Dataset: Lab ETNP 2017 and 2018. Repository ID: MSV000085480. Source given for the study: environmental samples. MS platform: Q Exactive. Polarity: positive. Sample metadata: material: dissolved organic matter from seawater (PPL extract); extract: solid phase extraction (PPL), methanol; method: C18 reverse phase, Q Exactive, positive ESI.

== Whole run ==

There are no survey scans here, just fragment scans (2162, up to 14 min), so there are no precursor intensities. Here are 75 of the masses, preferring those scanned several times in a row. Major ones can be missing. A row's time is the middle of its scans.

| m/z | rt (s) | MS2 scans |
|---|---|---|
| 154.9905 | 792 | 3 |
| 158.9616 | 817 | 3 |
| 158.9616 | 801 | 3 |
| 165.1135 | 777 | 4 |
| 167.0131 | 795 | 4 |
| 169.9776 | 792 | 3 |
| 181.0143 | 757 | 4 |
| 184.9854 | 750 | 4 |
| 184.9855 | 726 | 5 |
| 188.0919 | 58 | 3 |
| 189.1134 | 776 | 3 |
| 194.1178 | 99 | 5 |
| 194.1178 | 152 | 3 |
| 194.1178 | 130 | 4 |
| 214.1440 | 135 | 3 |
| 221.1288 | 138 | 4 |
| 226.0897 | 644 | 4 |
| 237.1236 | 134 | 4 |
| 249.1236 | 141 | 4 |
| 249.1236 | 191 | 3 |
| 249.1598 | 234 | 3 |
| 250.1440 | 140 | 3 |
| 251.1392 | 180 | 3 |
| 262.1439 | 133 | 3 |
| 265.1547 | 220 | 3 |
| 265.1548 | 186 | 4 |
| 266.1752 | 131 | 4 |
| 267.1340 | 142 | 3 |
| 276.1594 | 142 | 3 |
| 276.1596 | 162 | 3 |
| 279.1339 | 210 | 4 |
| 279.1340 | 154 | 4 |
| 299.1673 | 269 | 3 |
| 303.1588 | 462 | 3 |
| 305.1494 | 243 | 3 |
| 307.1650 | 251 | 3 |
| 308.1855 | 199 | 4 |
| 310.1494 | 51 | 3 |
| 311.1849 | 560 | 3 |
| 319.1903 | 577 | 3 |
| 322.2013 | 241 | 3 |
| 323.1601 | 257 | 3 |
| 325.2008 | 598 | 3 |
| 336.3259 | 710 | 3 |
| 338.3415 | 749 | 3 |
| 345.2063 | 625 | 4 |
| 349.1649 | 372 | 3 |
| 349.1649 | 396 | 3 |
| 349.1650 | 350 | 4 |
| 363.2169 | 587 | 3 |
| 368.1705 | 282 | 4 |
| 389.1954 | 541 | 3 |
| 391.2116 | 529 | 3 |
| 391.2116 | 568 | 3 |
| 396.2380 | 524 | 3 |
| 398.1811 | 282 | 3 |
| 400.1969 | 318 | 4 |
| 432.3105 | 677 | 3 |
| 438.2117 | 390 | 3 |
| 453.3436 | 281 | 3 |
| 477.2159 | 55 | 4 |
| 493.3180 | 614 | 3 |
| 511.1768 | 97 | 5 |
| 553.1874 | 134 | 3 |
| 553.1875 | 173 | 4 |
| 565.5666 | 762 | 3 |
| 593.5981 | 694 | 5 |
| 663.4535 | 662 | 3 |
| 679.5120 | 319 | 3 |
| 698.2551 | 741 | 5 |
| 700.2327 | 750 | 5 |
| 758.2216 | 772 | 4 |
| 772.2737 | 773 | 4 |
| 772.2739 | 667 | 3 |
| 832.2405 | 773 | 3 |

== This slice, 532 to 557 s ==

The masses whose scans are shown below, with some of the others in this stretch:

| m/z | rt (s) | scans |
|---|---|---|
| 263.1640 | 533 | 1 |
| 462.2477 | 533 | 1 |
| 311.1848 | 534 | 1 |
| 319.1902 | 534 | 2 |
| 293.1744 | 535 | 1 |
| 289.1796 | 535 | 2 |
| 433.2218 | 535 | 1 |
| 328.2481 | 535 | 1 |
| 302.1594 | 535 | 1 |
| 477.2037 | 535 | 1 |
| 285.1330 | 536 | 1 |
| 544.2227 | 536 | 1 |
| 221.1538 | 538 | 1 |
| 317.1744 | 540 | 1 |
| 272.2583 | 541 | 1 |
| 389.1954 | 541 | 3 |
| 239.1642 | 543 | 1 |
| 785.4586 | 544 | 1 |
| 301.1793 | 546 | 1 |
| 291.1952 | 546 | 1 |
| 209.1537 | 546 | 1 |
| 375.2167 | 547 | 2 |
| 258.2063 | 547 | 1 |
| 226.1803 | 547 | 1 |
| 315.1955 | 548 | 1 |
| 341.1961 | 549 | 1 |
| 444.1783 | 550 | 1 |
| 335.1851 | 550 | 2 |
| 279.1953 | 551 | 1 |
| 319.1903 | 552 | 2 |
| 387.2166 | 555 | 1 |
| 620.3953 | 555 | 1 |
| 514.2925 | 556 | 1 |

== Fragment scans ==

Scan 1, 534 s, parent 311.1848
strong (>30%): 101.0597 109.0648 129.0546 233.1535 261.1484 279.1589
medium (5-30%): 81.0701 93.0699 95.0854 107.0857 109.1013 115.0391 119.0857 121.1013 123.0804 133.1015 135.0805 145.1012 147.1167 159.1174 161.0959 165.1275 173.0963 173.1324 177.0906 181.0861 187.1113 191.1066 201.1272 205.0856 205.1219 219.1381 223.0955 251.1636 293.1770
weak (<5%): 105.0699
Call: The ion is C17H27O5+. (p = 0.91).
Annotated peaks: 81.0701 C6H9+; 93.0699 C7H9+; 95.0854 C7H11+; 101.0597 C5H9O2+; 105.0699 C8H9+; 107.0857 C8H11+; 109.0648 C7H9O+; 109.1013 C8H13+; 115.0391 C5H7O3+; 119.0857 C9H11+; 123.0804 C8H11O+; 129.0546 C6H9O3+; 147.1167 C11H15+; 159.1174 C12H15+; 161.0959 C11H13O+; 165.1275 C11H17O+; 173.1324 C13H17+; 177.0906 C11H13O2+; 181.0861 C10H13O3+; 191.1066 C12H15O2+; 201.1272 C14H17O+; 205.1219 C13H17O2+; 219.1381 C14H19O2+ (C3H8O3 lost); 223.0955 C12H15O4+ (C5H12O lost); 233.1535 C15H21O2+ (C2H6O3 lost); 251.1636 C15H23O3+ (C2H4O2 lost); 261.1484 C16H21O3+; 279.1589 C16H23O4+ (CH4O lost)

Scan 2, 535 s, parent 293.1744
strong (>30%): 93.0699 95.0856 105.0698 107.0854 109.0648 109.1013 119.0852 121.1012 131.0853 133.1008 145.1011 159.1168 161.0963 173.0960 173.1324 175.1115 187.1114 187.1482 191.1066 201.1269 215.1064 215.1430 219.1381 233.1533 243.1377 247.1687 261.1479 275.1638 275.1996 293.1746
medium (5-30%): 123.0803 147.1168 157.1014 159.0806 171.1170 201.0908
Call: The ion is C17H25O4+. (p = 1.00).
Annotated peaks: 93.0699 C7H9+; 95.0856 C7H11+; 105.0698 C8H9+; 107.0854 C8H11+; 109.0648 C7H9O+; 109.1013 C8H13+; 119.0852 C9H11+; 123.0803 C8H11O+; 131.0853 C10H11+; 147.1168 C11H15+; 157.1014 C12H13+; 159.0806 C11H11O+; 159.1168 C12H15+; 161.0963 C11H13O+; 171.1170 C13H15+; 173.0960 C12H13O+; 173.1324 C13H17+; 175.1115 C12H15O+; 187.1114 C13H15O+; 187.1482 C14H19+; 191.1066 C12H15O2+; 201.1269 C14H17O+ (C3H8O3 lost); 215.1064 C14H15O2+; 215.1430 C15H19O+ (C2H6O3 lost); 219.1381 C14H19O2+ (C3H6O2 lost); 233.1533 C15H21O2+ (C2H4O2 lost); 243.1377 C16H19O2+; 247.1687 C16H23O2+ (CH2O2 lost); 261.1479 C16H21O3+ (CH4O lost); 275.1638 C17H23O3+ (H2O lost); 293.1746 C17H25O4+ precursor

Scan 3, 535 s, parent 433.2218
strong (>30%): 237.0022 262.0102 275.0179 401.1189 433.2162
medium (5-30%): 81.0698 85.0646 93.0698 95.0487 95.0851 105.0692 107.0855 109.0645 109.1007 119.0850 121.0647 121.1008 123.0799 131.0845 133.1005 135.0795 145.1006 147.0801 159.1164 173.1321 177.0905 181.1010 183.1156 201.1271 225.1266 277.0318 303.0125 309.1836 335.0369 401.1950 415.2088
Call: Likely formula C24H32O7 ([M+H]+, ion C24H33O7+). (p = 0.71).
Annotated peaks: 81.0698 C6H9+; 85.0646 C5H9O+; 93.0698 C7H9+; 95.0487 C6H7O+; 95.0851 C7H11+; 105.0692 C8H9+; 107.0855 C8H11+; 109.0645 C7H9O+; 109.1007 C8H13+; 119.0850 C9H11+; 121.0647 C8H9O+; 123.0799 C8H11O+; 131.0845 C10H11+; 147.0801 C10H11O+; 159.1164 C12H15+; 173.1321 C13H17+; 177.0905 C11H13O2+; 181.1010 C14H13+; 201.1271 C14H17O+; 225.1266 C16H17O+; 309.1836 C21H25O2+; 401.1950 C23H29O6+ (CH4O lost)

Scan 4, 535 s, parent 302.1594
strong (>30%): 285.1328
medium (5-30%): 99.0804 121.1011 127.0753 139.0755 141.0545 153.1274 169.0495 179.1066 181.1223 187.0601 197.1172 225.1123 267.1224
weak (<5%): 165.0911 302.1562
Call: Likely formula C14H20O6 ([M+NH4]+, ion C14H24NO6+). (p = 0.99).
Annotated peaks: 99.0804 C6H11O+; 127.0753 C7H11O2+; 139.0755 C8H11O2+; 141.0545 C7H9O3+; 153.1274 C10H17O+; 169.0495 C8H9O4+; 179.1066 C11H15O2+; 181.1223 C11H17O2+; 187.0601 C8H11O5+; 197.1172 C11H17O3+; 225.1123 C12H17O4+ (C2H7NO2 lost); 267.1224 C14H19O5+ (H2O + NH3 lost); 285.1328 C14H21O6+ (NH3 lost); 302.1562 C14H24NO6+ precursor

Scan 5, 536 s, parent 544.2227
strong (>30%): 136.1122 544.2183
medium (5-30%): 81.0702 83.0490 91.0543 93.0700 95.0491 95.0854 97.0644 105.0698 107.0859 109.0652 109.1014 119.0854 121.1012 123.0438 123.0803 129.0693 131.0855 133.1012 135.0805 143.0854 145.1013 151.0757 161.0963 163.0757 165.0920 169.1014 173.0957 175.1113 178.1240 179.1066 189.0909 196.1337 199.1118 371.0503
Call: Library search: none. Formula candidates: C21H38NO15+, score 0.84. If C21H38NO15+: assigned product ions: 199.1118 C14H15O+, 196.1337 C11H18NO2+, 189.0909 C12H13O2+, 179.1066 C11H15O2+, 175.1113 C12H15O+, 173.0957 C12H13O+, 169.1014 C13H13+, 163.0757 C10H11O2+, 161.0963 C11H13O+, 151.0757 C9H11O2+, 143.0854 C11H11+, 131.0855 C10H11+, 129.0693 C10H9+, 123.0803 C8H11O+, 123.0438 C7H7O2+, 119.0854 C9H11+, 109.1014 C8H13+, 109.0652 C7H9O+, 107.0859 C8H11+, 105.0698 C8H9+, 97.0644 C6H9O+, 95.0854 C7H11+, 95.0491 C6H7O+, 93.0700 C7H9+, 91.0543 C7H7+, 83.0490 C5H7O+, 81.0702 C6H9+.

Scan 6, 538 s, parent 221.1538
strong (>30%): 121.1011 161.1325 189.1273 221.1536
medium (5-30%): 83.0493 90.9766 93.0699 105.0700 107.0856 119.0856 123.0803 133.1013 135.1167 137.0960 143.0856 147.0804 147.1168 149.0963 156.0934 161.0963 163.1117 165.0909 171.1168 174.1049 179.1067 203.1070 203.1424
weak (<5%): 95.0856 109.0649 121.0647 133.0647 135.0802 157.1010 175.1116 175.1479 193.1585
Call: The ion is C14H21O2+. (p = 1.00).
Annotated peaks: 83.0493 C5H7O+; 93.0699 C7H9+; 95.0856 C7H11+; 105.0700 C8H9+; 107.0856 C8H11+; 109.0649 C7H9O+; 119.0856 C9H11+; 121.0647 C8H9O+; 123.0803 C8H11O+ (C6H10O lost); 133.0647 C9H9O+ (C5H12O lost); 135.1167 C10H15+ (C4H6O2 lost); 137.0960 C9H13O+ (C5H8O lost); 143.0856 C11H11+; 147.0804 C10H11O+ (C4H10O lost); 147.1168 C11H15+ (C3H6O2 lost); 149.0963 C10H13O+ (C4H8O lost); 156.0934 C12H12+•; 157.1010 C12H13+; 161.0963 C11H13O+ (C3H8O lost); 161.1325 C12H17+ (C2H4O2 lost); 163.1117 C11H15O+ (C3H6O lost); 165.0909 C10H13O2+ (C4H8 lost); 171.1168 C13H15+; 174.1049 C12H14O+•; 175.1116 C12H15O+ (C2H6O lost); 175.1479 C13H19+ (CH2O2 lost); 179.1067 C11H15O2+ (C3H6 lost); 189.1273 C13H17O+ (CH4O lost); 193.1585 C13H21O+ (CO lost); 203.1424 C14H19O+ (H2O lost); 221.1536 C14H21O2+ precursor

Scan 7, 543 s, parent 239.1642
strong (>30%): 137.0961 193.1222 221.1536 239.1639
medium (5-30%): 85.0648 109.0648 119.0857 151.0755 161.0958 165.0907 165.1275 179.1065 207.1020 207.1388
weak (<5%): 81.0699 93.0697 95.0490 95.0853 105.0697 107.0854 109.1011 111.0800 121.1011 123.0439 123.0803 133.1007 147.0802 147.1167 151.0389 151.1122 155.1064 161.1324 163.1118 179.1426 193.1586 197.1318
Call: Likely formula C14H22O3 ([M+H]+, ion C14H23O3+). (p = 0.98).
Annotated peaks: 85.0648 C5H9O+; 93.0697 C7H9+; 95.0853 C7H11+; 105.0697 C8H9+; 107.0854 C8H11+; 109.0648 C7H9O+; 109.1011 C8H13+; 119.0857 C9H11+; 123.0439 C7H7O2+; 123.0803 C8H11O+; 137.0961 C9H13O+; 147.1167 C11H15+ (C3H8O3 lost); 151.0755 C9H11O2+ (C5H12O lost); 155.1064 C9H15O2+ (C5H8O lost); 161.0958 C11H13O+; 161.1324 C12H17+ (C2H6O3 lost); 165.0907 C10H13O2+ (C4H10O lost); 165.1275 C11H17O+ (C3H6O2 lost); 179.1065 C11H15O2+ (C3H8O lost); 179.1426 C12H19O+ (C2H4O2 lost); 193.1222 C12H17O2+ (C2H6O lost); 193.1586 C13H21O+ (CH2O2 lost); 207.1388 C13H19O2+ (CH4O lost); 221.1536 C14H21O2+ (H2O lost); 239.1639 C14H23O3+ precursor

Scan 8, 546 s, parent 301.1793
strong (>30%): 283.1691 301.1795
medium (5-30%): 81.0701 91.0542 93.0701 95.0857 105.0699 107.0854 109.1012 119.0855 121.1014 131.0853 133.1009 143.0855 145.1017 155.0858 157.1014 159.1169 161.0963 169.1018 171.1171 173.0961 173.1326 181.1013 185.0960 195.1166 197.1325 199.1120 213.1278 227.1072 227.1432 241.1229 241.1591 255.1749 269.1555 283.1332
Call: The ion is C19H25O3+. (p = 0.98).
Annotated peaks: 81.0701 C6H9+; 91.0542 C7H7+; 93.0701 C7H9+; 95.0857 C7H11+; 105.0699 C8H9+; 107.0854 C8H11+; 109.1012 C8H13+; 119.0855 C9H11+; 131.0853 C10H11+; 143.0855 C11H11+; 155.0858 C12H11+; 157.1014 C12H13+; 159.1169 C12H15+; 161.0963 C11H13O+; 169.1018 C13H13+; 171.1171 C13H15+; 173.0961 C12H13O+; 173.1326 C13H17+; 181.1013 C14H13+; 185.0960 C13H13O+; 195.1166 C15H15+; 197.1325 C15H17+; 199.1120 C14H15O+; 213.1278 C15H17O+ (C4H8O2 lost); 227.1072 C15H15O2+ (C4H10O lost); 227.1432 C16H19O+ (C3H6O2 lost); 241.1229 C16H17O2+ (C3H8O lost); 241.1591 C17H21O+ (C2H4O2 lost); 255.1749 C18H23O+ (CH2O2 lost); 283.1691 C19H23O2+ (H2O lost); 301.1795 C19H25O3+ precursor

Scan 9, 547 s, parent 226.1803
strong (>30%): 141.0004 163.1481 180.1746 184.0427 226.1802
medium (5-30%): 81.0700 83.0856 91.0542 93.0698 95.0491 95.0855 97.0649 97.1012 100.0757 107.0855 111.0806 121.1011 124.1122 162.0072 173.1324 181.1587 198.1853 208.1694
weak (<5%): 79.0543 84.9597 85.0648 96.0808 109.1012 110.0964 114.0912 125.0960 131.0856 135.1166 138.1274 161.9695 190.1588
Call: The ion is C13H24NO2+. (p = 0.99).
Annotated peaks: 79.0543 C6H7+; 81.0700 C6H9+; 83.0856 C6H11+; 85.0648 C5H9O+; 91.0542 C7H7+; 93.0698 C7H9+; 95.0491 C6H7O+; 95.0855 C7H11+; 96.0808 C6H10N+; 97.0649 C6H9O+; 97.1012 C7H13+; 100.0757 C5H10NO+; 107.0855 C8H11+; 109.1012 C8H13+; 110.0964 C7H12N+; 111.0806 C7H11O+; 114.0912 C6H12NO+; 124.1122 C8H14N+; 125.0960 C8H13O+; 131.0856 C10H11+; 135.1166 C10H15+ (C3H9NO2 lost); 138.1274 C9H16N+ (C4H8O2 lost); 163.1481 C12H19+ (CH5NO2 lost); 173.1324 C13H17+ (2 H2O + NH3 lost); 180.1746 C12H22N+ (CH2O2 lost); 181.1587 C12H21O+ (CH3NO lost); 190.1588 C13H20N+ (2 H2O lost); 198.1853 C12H24NO+ (CO lost); 208.1694 C13H22NO+ (H2O lost); 226.1802 C13H24NO2+ precursor

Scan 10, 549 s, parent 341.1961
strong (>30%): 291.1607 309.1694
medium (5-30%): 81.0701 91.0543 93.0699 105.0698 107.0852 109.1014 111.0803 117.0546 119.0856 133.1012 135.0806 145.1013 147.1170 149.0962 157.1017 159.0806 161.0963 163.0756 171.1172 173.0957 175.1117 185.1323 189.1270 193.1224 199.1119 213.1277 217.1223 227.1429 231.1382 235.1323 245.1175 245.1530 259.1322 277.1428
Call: Likely formula C18H28O6 ([M+H]+, ion C18H29O6+). (p = 0.84).
Annotated peaks: 81.0701 C6H9+; 91.0543 C7H7+; 93.0699 C7H9+; 105.0698 C8H9+; 107.0852 C8H11+; 109.1014 C8H13+; 111.0803 C7H11O+; 117.0546 C5H9O3+; 119.0856 C9H11+; 147.1170 C11H15+; 149.0962 C10H13O+; 157.1017 C12H13+; 159.0806 C11H11O+; 161.0963 C11H13O+; 163.0756 C10H11O2+; 171.1172 C13H15+; 173.0957 C12H13O+; 175.1117 C12H15O+; 185.1323 C14H17+; 189.1270 C13H17O+; 193.1224 C12H17O2+; 213.1277 C15H17O+; 227.1429 C16H19O+; 231.1382 C15H19O2+; 235.1323 C14H19O3+; 245.1175 C15H17O3+; 245.1530 C16H21O2+; 259.1322 C16H19O3+; 277.1428 C16H21O4+; 309.1694 C17H25O5+ (CH4O lost)

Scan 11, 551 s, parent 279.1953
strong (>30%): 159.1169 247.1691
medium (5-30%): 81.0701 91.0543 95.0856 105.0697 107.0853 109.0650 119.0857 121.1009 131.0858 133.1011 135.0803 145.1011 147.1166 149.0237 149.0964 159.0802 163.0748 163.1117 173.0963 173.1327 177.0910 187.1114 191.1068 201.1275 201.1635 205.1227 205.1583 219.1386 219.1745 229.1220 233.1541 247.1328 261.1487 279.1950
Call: The ion is C17H27O3+. (p = 1.00).
Annotated peaks: 81.0701 C6H9+; 91.0543 C7H7+; 95.0856 C7H11+; 105.0697 C8H9+; 107.0853 C8H11+; 109.0650 C7H9O+; 119.0857 C9H11+; 131.0858 C10H11+; 147.1166 C11H15+; 149.0964 C10H13O+; 159.1169 C12H15+; 163.0748 C10H11O2+; 163.1117 C11H15O+; 173.1327 C13H17+; 177.0910 C11H13O2+; 191.1068 C12H15O2+ (C5H12O lost); 201.1275 C14H17O+; 201.1635 C15H21+ (C2H6O3 lost); 205.1227 C13H17O2+ (C4H10O lost); 205.1583 C14H21O+ (C3H6O2 lost); 219.1386 C14H19O2+ (C3H8O lost); 219.1745 C15H23O+ (C2H4O2 lost); 233.1541 C15H21O2+ (C2H6O lost); 247.1691 C16H23O2+ (CH4O lost); 279.1950 C17H27O3+ precursor

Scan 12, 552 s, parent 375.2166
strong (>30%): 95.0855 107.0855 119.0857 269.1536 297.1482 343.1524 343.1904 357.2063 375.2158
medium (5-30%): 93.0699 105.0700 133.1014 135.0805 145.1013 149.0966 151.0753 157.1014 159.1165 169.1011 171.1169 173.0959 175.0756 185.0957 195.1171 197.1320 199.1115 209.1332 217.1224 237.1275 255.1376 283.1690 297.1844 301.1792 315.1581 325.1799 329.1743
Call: The ion is C22H31O5+. (p = 1.00).
Annotated peaks: 93.0699 C7H9+; 95.0855 C7H11+; 105.0700 C8H9+; 107.0855 C8H11+; 119.0857 C9H11+; 149.0966 C10H13O+; 151.0753 C9H11O2+; 157.1014 C12H13+; 159.1165 C12H15+; 169.1011 C13H13+; 171.1169 C13H15+; 173.0959 C12H13O+; 175.0756 C11H11O2+; 185.0957 C13H13O+; 195.1171 C15H15+; 197.1320 C15H17+; 199.1115 C14H15O+; 209.1332 C16H17+; 217.1224 C14H17O2+; 255.1376 C17H19O2+; 269.1536 C18H21O2+; 283.1690 C19H23O2+ (C3H8O3 lost); 297.1482 C19H21O3+; 297.1844 C20H25O2+ (C2H6O3 lost); 301.1792 C19H25O3+ (C3H6O2 lost); 315.1581 C19H23O4+ (C3H8O lost); 325.1799 C21H25O3+; 329.1743 C20H25O4+ (C2H6O lost); 343.1904 C21H27O4+ (CH4O lost); 357.2063 C22H29O4+ (H2O lost); 375.2158 C22H31O5+ precursor

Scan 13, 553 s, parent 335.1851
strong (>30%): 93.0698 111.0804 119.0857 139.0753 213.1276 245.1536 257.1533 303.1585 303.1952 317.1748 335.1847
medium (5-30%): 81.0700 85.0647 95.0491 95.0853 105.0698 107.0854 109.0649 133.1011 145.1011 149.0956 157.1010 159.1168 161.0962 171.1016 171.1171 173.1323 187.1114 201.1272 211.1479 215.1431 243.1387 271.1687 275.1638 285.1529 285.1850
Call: The ion is C19H27O5+. (p = 0.99).
Annotated peaks: 81.0700 C6H9+; 85.0647 C5H9O+; 93.0698 C7H9+; 95.0491 C6H7O+; 95.0853 C7H11+; 105.0698 C8H9+; 107.0854 C8H11+; 109.0649 C7H9O+; 111.0804 C7H11O+; 119.0857 C9H11+; 139.0753 C8H11O2+; 149.0956 C10H13O+; 157.1010 C12H13+; 159.1168 C12H15+; 161.0962 C11H13O+; 171.1016 C9H15O3+; 171.1171 C13H15+; 173.1323 C13H17+; 187.1114 C13H15O+; 201.1272 C14H17O+; 211.1479 C16H19+; 213.1276 C15H17O+; 215.1431 C15H19O+; 243.1387 C16H19O2+ (C3H8O3 lost); 245.1536 C16H21O2+ (C3H6O3 lost); 257.1533 C17H21O2+ (C2H6O3 lost); 271.1687 C18H23O2+ (CH2O2 + H2O lost); 275.1638 C17H23O3+ (C2H4O2 lost); 303.1585 C18H23O4+ (CH4O lost); 317.1748 C19H25O4+ (H2O lost); 335.1847 C19H27O5+ precursor

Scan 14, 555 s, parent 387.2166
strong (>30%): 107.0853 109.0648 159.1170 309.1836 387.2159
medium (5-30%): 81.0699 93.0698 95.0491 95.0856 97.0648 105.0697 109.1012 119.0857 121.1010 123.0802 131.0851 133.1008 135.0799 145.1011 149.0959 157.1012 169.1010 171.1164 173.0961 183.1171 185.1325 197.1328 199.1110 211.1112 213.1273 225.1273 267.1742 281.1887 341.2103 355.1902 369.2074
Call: The ion is C23H31O5+. (p = 1.00).
Annotated peaks: 81.0699 C6H9+; 93.0698 C7H9+; 95.0491 C6H7O+; 95.0856 C7H11+; 97.0648 C6H9O+; 105.0697 C8H9+; 107.0853 C8H11+; 109.0648 C7H9O+; 109.1012 C8H13+; 119.0857 C9H11+; 123.0802 C8H11O+; 131.0851 C10H11+; 149.0959 C10H13O+; 157.1012 C12H13+; 159.1170 C12H15+; 169.1010 C13H13+; 171.1164 C13H15+; 173.0961 C12H13O+; 183.1171 C14H15+; 185.1325 C14H17+; 197.1328 C15H17+; 199.1110 C14H15O+; 211.1112 C15H15O+; 213.1273 C15H17O+; 225.1273 C16H17O+; 267.1742 C19H23O+; 281.1887 C20H25O+; 309.1836 C21H25O2+ (C2H6O3 lost); 341.2103 C22H29O3+ (CH2O2 lost); 355.1902 C22H27O4+ (CH4O lost); 369.2074 C23H29O4+ (H2O lost); 387.2159 C23H31O5+ precursor

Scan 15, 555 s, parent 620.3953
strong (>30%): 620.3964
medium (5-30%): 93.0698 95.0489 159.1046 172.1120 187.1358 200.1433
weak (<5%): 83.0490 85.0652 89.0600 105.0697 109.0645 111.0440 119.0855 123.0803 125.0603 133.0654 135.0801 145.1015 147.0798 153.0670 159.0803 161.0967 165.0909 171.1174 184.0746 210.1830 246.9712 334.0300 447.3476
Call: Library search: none. Formula candidates: C38H54NO6+, score 0.59. If C38H54NO6+: fragments: 447.3476 C28H47O4+, 200.1433 C14H18N+, 172.1120 C12H14N+, 171.1174 C13H15+, 165.0909 C10H13O2+, 161.0967 C11H13O+, 159.0803 C11H11O+, 147.0798 C10H11O+, 133.0654 C9H9O+, 125.0603 C7H9O2+, 123.0803 C8H11O+, 119.0855 C9H11+, 111.0440 C6H7O2+, 109.0645 C7H9O+, 105.0697 C8H9+, 95.0489 C6H7O+, 93.0698 C7H9+, 85.0652 C5H9O+, 83.0490 C5H7O+.

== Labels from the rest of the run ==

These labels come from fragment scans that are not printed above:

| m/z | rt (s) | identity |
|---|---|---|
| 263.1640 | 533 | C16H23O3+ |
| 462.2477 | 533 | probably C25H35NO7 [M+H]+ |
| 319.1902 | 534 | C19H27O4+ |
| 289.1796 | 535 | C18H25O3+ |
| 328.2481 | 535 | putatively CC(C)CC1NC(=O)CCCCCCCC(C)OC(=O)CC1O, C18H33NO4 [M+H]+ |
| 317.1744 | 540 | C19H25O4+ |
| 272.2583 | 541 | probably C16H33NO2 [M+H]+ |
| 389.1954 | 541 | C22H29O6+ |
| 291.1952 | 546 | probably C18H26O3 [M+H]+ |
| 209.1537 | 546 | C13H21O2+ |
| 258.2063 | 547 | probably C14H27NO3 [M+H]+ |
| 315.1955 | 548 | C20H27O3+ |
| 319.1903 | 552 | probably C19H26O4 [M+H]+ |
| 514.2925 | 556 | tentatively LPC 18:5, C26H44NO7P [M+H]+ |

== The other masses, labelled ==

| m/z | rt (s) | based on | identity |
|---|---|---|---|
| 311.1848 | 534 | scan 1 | C17H27O5+ |
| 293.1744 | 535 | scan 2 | C17H25O4+ |
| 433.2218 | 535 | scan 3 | probably C24H32O7 [M+H]+ |
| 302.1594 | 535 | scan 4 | probably C14H20O6 [M+NH4]+ |
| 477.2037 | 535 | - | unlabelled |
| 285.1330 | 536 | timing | probably [M+H]+ of the molecule that gives 302.1594 (C14H20O6) |
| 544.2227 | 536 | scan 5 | unlabelled |
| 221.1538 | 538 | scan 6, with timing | probably [M+H-H2O]+ of the molecule that gives 239.1642 (C14H22O3) |
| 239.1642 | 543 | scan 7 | probably C14H22O3 [M+H]+ |
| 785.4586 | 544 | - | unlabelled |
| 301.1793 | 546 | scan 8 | C19H25O3+ |
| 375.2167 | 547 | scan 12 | C22H31O5+ |
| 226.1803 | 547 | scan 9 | C13H24NO2+ |
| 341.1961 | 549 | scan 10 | probably C18H28O6 [M+H]+ |
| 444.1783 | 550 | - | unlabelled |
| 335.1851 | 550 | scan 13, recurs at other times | C19H27O5+ (perhaps background, or a peak's tail) |
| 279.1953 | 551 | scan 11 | C17H27O3+ |
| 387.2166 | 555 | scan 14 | C23H31O5+ |
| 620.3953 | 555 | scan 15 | unlabelled |

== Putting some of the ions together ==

- At 535 s, 2 masses probably come from one molecule, C14H20O6: 302.1594 [M+NH4]+ and 285.1330 [M+H]+.
- At 543 s, 2 masses probably come from one molecule, C14H22O3: 239.1642 [M+H]+ and 221.1538 [M+H-H2O]+.